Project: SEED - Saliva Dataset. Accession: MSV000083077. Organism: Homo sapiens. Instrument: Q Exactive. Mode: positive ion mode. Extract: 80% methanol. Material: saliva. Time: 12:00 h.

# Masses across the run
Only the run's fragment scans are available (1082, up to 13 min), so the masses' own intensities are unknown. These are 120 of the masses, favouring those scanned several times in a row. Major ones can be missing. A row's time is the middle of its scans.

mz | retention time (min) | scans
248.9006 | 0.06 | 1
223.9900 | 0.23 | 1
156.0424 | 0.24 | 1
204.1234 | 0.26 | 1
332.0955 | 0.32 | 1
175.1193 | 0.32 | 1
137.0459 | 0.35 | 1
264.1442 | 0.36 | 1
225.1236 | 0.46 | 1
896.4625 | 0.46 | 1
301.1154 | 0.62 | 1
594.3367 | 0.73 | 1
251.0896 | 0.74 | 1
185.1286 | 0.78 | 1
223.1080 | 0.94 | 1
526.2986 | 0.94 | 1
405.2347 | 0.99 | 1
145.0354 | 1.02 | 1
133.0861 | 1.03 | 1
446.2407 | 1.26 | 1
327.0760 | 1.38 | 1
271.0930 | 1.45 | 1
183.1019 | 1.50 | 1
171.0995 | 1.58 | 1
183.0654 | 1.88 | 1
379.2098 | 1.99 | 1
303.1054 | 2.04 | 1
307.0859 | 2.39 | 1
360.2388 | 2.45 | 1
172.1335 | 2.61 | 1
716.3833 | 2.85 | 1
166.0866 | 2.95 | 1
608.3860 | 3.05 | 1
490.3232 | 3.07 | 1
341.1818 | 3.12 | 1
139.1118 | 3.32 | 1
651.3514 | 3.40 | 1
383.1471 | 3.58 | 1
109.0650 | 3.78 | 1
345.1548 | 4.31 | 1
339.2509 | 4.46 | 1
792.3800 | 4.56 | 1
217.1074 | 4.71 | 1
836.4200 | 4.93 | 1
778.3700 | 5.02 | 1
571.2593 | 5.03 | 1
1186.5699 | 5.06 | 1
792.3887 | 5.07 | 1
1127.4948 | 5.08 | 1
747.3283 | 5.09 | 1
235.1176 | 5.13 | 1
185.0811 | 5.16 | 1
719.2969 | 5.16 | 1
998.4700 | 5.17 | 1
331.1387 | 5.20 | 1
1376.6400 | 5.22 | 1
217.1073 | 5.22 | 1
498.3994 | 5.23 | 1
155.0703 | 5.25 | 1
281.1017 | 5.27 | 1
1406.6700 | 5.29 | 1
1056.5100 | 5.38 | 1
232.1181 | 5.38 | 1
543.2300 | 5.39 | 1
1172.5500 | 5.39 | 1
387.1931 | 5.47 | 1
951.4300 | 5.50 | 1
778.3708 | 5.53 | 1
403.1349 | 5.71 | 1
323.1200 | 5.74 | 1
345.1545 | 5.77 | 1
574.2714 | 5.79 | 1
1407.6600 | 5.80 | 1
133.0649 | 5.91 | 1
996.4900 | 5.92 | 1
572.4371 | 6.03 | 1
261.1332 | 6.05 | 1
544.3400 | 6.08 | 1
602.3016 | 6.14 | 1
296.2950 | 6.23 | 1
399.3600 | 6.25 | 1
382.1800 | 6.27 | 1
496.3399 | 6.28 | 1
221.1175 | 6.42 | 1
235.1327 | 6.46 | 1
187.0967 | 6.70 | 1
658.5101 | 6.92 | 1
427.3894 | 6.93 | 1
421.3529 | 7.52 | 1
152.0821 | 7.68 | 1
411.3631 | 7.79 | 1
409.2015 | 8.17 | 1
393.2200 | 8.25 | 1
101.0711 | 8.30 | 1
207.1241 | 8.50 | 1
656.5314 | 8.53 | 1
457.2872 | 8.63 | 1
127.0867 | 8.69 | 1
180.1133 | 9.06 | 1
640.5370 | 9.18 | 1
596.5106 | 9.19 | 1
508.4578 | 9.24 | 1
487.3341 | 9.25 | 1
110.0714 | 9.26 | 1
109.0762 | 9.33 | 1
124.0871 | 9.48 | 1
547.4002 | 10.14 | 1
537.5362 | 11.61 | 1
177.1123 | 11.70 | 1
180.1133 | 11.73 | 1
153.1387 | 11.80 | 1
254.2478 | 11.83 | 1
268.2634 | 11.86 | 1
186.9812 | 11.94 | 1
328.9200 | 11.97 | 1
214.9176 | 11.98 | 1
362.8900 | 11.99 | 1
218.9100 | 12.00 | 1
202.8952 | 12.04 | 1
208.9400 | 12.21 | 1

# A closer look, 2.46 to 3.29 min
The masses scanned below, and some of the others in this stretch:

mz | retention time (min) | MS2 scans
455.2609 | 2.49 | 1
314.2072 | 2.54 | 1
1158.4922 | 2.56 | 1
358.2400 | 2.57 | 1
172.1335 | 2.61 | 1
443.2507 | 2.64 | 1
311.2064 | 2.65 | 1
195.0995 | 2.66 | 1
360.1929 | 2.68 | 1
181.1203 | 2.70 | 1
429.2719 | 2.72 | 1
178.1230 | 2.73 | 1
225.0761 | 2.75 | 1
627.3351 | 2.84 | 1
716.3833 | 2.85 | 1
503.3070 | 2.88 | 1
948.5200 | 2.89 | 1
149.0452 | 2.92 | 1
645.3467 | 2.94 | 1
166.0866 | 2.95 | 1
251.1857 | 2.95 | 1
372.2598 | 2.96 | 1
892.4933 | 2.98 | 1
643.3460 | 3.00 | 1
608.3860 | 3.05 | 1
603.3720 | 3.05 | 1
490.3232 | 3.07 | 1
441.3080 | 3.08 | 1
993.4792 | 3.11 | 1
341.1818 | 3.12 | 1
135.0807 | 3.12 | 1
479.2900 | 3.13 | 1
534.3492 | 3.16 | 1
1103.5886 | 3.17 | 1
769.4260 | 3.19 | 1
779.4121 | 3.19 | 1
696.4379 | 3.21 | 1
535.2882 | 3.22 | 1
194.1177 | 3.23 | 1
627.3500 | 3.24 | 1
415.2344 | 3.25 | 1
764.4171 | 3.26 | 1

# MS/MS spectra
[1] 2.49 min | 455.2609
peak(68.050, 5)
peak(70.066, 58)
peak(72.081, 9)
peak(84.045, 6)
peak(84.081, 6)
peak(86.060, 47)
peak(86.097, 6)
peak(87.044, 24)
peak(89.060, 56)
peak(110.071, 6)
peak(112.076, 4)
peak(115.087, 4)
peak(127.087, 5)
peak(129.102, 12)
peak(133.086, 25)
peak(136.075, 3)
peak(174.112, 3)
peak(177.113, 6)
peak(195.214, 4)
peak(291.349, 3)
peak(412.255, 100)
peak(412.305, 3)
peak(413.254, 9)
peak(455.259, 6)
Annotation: Ion formula probably C20H35N6O6+. Another ion of the same compound would help confirm this. Confidence 0.62.
Peaks: 455.259 = C20H35N6O6+ precursor; 412.255 = C19H34N5O5+ loss of HNCO; 177.113 = C8H17O4+; 133.086 = C6H13O3+; 129.102 = C6H13N2O+; 127.087 = C6H11N2O+; 112.076 = C6H10NO+; 110.071 = C5H8N3+; 89.060 = C4H9O2+; 87.044 = C4H7O2+; 86.097 = C5H12N+; 86.060 = C4H8NO+; 84.081 = C5H10N+; 84.045 = C4H6NO+; 72.081 = C4H10N+; 70.066 = C4H8N+; 68.050 = C4H6N+

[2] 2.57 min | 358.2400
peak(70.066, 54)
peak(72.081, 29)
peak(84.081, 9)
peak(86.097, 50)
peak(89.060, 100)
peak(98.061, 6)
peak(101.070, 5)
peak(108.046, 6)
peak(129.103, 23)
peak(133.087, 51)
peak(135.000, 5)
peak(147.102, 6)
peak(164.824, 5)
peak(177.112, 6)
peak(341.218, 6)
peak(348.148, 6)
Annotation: By mass alone: 147.102 C7H15O3+, 133.087 C6H13O3+, 129.103 C6H13N2O+, 98.061 C5H8NO+, 89.060 C4H9O2+, 86.097 C5H12N+, 84.081 C5H10N+, 72.081 C4H10N+, 70.066 C4H8N+.

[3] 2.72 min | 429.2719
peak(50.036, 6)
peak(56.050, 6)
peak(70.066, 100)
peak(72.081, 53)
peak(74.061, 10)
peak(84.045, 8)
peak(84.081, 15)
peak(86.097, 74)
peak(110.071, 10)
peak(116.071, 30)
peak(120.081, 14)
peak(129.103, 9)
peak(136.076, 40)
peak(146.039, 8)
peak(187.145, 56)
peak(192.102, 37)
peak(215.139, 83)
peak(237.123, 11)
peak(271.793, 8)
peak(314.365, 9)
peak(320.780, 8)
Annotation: Composition C20H37N4O6+; not identified further. Confidence 1.00.
Peaks: 237.123 = C12H17N2O3+; 215.139 = C10H19N2O3+; 192.102 = C11H14NO2+; 187.145 = C9H19N2O2+; 136.076 = C8H10NO+; 129.103 = C6H13N2O+; 120.081 = C8H10N+; 116.071 = C5H10NO2+; 110.071 = C5H8N3+; 86.097 = C5H12N+; 84.081 = C5H10N+; 84.045 = C4H6NO+; 74.061 = C3H8NO+; 72.081 = C4H10N+; 70.066 = C4H8N+; 56.050 = C3H6N+

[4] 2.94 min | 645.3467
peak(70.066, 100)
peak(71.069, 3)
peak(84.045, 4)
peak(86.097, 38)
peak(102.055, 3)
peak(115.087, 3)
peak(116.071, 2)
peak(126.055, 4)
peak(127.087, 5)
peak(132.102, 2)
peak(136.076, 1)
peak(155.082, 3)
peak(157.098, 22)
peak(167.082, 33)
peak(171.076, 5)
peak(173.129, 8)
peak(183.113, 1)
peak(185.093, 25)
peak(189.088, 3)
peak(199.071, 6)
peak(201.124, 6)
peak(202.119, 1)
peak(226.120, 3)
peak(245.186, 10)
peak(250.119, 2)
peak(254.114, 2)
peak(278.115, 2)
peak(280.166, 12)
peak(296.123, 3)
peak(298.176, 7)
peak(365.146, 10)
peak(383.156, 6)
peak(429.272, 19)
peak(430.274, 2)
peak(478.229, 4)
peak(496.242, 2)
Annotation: Likely formula C28H48N6O11 ([M+H]+, ion C28H49N6O11+). Confidence 0.99. Likely class: Polypeptides.
Peaks: 429.272 = C20H37N4O6+; 280.166 = C14H22N3O3+; 245.186 = C12H25N2O3+; 201.124 = C9H17N2O3+; 199.071 = C8H11N2O4+; 185.093 = C8H13N2O3+; 173.129 = C8H17N2O2+; 171.076 = C7H11N2O3+; 167.082 = C8H11N2O2+; 157.098 = C7H13N2O2+; 127.087 = C6H11N2O+; 126.055 = C6H8NO2+; 86.097 = C5H12N+; 70.066 = C4H8N+

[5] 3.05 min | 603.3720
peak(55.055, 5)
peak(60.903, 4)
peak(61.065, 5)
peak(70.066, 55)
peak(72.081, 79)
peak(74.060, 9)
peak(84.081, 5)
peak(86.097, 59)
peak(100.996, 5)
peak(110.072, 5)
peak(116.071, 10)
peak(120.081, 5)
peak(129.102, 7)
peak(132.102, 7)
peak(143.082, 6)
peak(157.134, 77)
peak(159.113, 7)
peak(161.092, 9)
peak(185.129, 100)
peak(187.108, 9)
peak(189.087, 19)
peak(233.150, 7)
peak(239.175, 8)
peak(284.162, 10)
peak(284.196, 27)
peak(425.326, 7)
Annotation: Likely formula C27H50N6O9 ([M+H]+, ion C27H51N6O9+). Confidence 0.97.
Peaks: 284.196 = C12H24N6O2+•; 239.175 = C13H23N2O2+; 233.150 = C10H21N2O4+; 189.087 = C7H13N2O4+; 187.108 = C8H15N2O3+; 185.129 = C9H17N2O2+; 161.092 = C6H13N2O3+; 159.113 = C7H15N2O2+; 157.134 = C8H17N2O+; 143.082 = C6H11N2O2+; 132.102 = C6H14NO2+; 129.102 = C6H13N2O+; 120.081 = C8H10N+; 116.071 = C5H10NO2+; 110.072 = C5H8N3+; 86.097 = C5H12N+; 84.081 = C5H10N+; 74.060 = C3H8NO+; 72.081 = C4H10N+; 70.066 = C4H8N+; 61.065 = C3H9O+; 55.055 = C4H7+

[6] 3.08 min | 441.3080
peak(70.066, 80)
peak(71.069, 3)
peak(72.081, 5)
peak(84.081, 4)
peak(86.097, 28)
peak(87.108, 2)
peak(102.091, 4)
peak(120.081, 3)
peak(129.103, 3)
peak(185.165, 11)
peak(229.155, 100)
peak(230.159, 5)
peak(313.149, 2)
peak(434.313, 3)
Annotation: Likely formula C22H40N4O5 ([M+H]+, ion C22H41N4O5+). Confidence 0.97.
Peaks: 229.155 = C11H21N2O3+; 185.165 = C10H21N2O+; 102.091 = C5H12NO+; 86.097 = C5H12N+; 72.081 = C4H10N+; 70.066 = C4H8N+
Ranked candidates for C22H40N4O5 [M+H]+: CCC(C)C(N)C(=O)NC(C(=O)N1CCCC1C(=O)NC(C(=O)O)C(C)CC)C(C)C (in silico): 0.13; something else: 0.87

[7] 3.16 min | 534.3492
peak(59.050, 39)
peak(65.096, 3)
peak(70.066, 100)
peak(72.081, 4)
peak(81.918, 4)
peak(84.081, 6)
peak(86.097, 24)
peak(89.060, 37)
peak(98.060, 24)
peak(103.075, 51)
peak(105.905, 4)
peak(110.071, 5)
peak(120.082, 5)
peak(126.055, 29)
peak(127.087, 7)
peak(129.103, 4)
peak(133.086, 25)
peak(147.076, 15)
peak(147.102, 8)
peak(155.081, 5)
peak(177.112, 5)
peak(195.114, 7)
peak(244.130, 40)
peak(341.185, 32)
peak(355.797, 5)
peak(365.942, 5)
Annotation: Ion formula probably C23H52NO12+. Confidence 0.58.
Peaks: 177.112 = C8H17O4+; 147.102 = C7H15O3+; 133.086 = C6H13O3+; 103.075 = C5H11O2+; 89.060 = C4H9O2+; 59.050 = C3H7O+

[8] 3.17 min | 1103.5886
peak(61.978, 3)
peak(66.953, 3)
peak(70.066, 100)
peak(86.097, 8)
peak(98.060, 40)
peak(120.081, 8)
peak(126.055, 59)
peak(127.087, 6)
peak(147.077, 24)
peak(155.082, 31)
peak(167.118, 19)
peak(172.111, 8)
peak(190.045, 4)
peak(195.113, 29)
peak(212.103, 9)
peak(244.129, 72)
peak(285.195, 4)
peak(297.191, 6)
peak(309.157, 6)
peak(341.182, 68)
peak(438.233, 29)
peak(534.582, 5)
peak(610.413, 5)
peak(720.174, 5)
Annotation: By mass alone: 167.118 C9H15N2O+, 155.082 C7H11N2O2+, 147.077 C5H11N2O3+, 127.087 C6H11N2O+, 126.055 C6H8NO2+, 120.081 C8H10N+, 98.060 C5H8NO+, 86.097 C5H12N+, 70.066 C4H8N+.

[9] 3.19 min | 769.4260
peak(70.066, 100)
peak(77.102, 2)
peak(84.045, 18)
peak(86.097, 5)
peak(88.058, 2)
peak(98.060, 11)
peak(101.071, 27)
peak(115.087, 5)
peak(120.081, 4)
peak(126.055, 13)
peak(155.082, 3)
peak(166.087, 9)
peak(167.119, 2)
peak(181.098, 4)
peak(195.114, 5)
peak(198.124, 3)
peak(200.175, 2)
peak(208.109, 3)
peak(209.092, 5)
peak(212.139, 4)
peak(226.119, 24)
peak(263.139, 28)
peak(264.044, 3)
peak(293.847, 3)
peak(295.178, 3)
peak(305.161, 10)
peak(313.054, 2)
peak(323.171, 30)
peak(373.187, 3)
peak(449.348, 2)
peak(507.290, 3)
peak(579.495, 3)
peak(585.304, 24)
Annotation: Likely formula C38H56N8O9 ([M+H]+, ion C38H57N8O9+). Confidence 0.83.
Peaks: 585.304 = C29H41N6O7+; 323.171 = C14H27O8+; 263.139 = C14H19N2O3+; 226.119 = C10H16N3O3+; 212.139 = C10H18N3O2+; 209.092 = C10H13N2O3+; 195.114 = C10H15N2O2+; 166.087 = C9H12NO2+; 126.055 = C6H8NO2+; 120.081 = C8H10N+; 115.087 = C5H11N2O+; 101.071 = C4H9N2O+; 98.060 = C5H8NO+; 86.097 = C5H12N+; 84.045 = C4H6NO+; 70.066 = C4H8N+

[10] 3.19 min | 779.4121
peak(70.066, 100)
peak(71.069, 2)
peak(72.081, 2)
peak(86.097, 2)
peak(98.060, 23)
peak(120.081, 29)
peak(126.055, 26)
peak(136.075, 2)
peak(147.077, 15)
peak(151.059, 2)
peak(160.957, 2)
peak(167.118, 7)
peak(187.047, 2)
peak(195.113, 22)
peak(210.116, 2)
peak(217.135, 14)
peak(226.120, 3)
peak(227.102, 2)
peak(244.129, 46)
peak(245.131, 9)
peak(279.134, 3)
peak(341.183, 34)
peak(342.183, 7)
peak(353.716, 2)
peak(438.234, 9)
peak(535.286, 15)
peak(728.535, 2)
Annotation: By mass alone: 167.118 C9H15N2O+, 147.077 C5H11N2O3+, 126.055 C6H8NO2+, 120.081 C8H10N+, 98.060 C5H8NO+, 70.066 C4H8N+.

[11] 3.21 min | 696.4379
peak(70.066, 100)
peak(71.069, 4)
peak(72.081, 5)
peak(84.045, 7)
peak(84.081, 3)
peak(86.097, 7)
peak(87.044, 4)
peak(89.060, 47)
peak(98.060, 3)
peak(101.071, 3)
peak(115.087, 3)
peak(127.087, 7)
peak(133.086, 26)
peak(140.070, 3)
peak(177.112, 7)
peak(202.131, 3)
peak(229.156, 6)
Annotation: Composition C30H66NO16+; not identified further. A better scan would help confirm this. Confidence 0.93.
Peaks: 177.112 = C8H17O4+; 133.086 = C6H13O3+; 89.060 = C4H9O2+; 87.044 = C4H7O2+

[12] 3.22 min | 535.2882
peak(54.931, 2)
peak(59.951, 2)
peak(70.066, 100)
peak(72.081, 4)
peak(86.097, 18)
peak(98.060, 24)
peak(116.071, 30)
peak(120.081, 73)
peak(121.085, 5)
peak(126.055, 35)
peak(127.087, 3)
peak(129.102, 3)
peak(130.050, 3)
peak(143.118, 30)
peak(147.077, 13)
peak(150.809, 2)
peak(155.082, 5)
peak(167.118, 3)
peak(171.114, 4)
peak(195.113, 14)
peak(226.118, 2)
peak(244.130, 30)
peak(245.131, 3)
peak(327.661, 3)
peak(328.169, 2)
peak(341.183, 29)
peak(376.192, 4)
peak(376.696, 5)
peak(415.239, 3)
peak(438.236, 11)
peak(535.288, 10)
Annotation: Ion formula probably C25H39N6O7+. Confidence 0.60.
Peaks: 535.288 = C25H39N6O7+ precursor; 438.236 = C20H32N5O6+ loss of C5H7NO; 341.183 = C15H25N4O5+; 244.130 = C10H18N3O4+; 195.113 = C10H15N2O2+; 155.082 = C7H11N2O2+; 147.077 = C5H11N2O3+; 143.118 = C7H15N2O+; 126.055 = C6H8NO2+; 120.081 = C8H10N+; 116.071 = C5H10NO2+; 98.060 = C5H8NO+; 86.097 = C5H12N+; 70.066 = C4H8N+

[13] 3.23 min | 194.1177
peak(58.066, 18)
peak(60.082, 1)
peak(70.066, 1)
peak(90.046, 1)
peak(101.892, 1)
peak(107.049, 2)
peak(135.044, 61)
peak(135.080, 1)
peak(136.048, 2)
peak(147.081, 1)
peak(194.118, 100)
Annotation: [M]+ of C11H16NO2; best candidate, uncertain: (4-carboxyphenyl)methyl-trimethylazanium, C[N+](C)(C)Cc1ccc(C(=O)O)cc1. Confidence 0.58.
Peaks: 194.118 = C11H16NO2+ precursor; 135.044 = C8H7O2+ loss of C3H9N; 58.066 = C3H8N+
Ranked candidates for C11H16NO2 [M]+: (4-carboxyphenyl)methyl-trimethylazanium, C[N+](C)(C)Cc1ccc(C(=O)O)cc1: 0.58; (3-carboxyphenyl)methyl-trimethylazanium, C[N+](C)(C)Cc1cccc(C(=O)O)c1: 0.06; something else: 0.36

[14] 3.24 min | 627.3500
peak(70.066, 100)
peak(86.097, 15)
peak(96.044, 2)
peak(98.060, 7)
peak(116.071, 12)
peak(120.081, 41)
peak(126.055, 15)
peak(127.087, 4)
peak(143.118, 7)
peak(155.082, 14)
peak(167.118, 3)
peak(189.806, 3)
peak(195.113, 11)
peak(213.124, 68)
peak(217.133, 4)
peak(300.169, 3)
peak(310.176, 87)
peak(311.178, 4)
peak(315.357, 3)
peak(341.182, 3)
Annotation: Composition C32H47N6O7+; not identified further. Confidence 0.99.
Peaks: 310.176 = C15H24N3O4+; 217.133 = C13H17N2O+; 213.124 = C10H17N2O3+; 195.113 = C10H15N2O2+; 155.082 = C7H11N2O2+; 143.118 = C7H15N2O+; 127.087 = C6H11N2O+; 126.055 = C6H8NO2+; 120.081 = C8H10N+; 116.071 = C5H10NO2+; 98.060 = C5H8NO+; 86.097 = C5H12N+; 70.066 = C4H8N+

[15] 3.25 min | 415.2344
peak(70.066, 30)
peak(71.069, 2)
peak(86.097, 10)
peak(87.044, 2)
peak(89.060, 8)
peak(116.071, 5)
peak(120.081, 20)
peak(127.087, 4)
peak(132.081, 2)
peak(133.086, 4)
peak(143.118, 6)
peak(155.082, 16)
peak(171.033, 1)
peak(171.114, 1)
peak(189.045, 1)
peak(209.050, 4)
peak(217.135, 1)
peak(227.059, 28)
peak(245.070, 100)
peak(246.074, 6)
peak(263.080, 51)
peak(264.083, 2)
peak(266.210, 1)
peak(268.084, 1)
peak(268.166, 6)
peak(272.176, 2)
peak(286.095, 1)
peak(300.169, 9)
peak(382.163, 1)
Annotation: Ion formula probably C22H31N4O4+. A better scan would help confirm this.

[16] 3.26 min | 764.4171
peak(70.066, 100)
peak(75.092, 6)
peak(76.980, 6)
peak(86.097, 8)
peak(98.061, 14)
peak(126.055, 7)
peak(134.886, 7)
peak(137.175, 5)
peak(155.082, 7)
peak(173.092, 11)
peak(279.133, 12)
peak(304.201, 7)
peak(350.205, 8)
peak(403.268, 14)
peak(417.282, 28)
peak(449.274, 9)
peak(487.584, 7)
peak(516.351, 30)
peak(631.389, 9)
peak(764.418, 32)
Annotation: Likely formula C34H59N7O11 ([M+Na]+, ion C34H59N7NaO11+). Confidence 0.76.
Peaks: 764.418 = C34H59N7NaO11+ precursor; 631.389 = C28H56N4NaO10+; 304.201 = C15H27N3NaO2+; 173.092 = C7H13N2O3+; 155.082 = C7H11N2O2+; 126.055 = C6H8NO2+; 98.061 = C5H8NO+; 86.097 = C5H12N+; 75.092 = C3H11N2+; 70.066 = C4H8N+

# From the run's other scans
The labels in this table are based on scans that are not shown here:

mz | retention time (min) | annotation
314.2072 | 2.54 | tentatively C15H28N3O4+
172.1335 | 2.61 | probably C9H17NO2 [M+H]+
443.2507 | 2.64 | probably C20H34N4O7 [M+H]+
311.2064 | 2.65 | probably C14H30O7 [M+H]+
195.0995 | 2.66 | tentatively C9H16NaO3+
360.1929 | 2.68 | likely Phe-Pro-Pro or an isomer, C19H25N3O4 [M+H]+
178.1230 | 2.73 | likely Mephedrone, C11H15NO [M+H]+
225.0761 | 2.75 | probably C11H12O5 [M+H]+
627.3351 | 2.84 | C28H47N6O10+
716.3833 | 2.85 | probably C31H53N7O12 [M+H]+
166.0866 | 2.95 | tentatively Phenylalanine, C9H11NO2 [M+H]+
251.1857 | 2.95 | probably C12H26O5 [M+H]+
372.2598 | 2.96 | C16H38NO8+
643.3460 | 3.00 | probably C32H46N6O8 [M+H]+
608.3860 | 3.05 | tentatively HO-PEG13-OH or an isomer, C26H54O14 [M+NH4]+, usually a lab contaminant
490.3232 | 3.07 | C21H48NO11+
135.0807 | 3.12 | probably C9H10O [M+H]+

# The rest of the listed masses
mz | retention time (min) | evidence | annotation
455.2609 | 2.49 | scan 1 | tentatively C20H35N6O6+
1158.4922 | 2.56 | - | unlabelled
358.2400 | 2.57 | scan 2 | unlabelled
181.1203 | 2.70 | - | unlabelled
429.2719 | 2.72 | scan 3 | C20H37N4O6+
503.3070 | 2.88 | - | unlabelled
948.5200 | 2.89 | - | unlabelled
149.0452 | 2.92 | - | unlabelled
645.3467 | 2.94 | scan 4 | probably C28H48N6O11 [M+H]+
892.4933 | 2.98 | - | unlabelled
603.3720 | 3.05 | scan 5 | probably C27H50N6O9 [M+H]+
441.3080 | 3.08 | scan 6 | probably C22H40N4O5 [M+H]+
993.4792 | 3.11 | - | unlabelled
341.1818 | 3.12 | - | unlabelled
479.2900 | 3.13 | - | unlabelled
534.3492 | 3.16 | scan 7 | tentatively C23H52NO12+
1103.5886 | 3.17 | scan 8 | unlabelled
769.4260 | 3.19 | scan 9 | probably C38H56N8O9 [M+H]+
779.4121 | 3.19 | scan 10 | unlabelled
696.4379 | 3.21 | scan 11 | probably C30H66NO16+, in a PEG-type series, so probably a contaminant
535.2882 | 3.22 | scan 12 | tentatively C25H39N6O7+
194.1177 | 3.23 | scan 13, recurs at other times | tentatively (4-carboxyphenyl)methyl-trimethylazanium, C11H16NO2 [M]+, usually a lab contaminant (perhaps background, or a peak's tail)
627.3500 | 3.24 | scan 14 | C32H47N6O7+
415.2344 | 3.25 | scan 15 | tentatively C22H31N4O4+
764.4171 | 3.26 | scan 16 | probably C34H59N7O11 [M+Na]+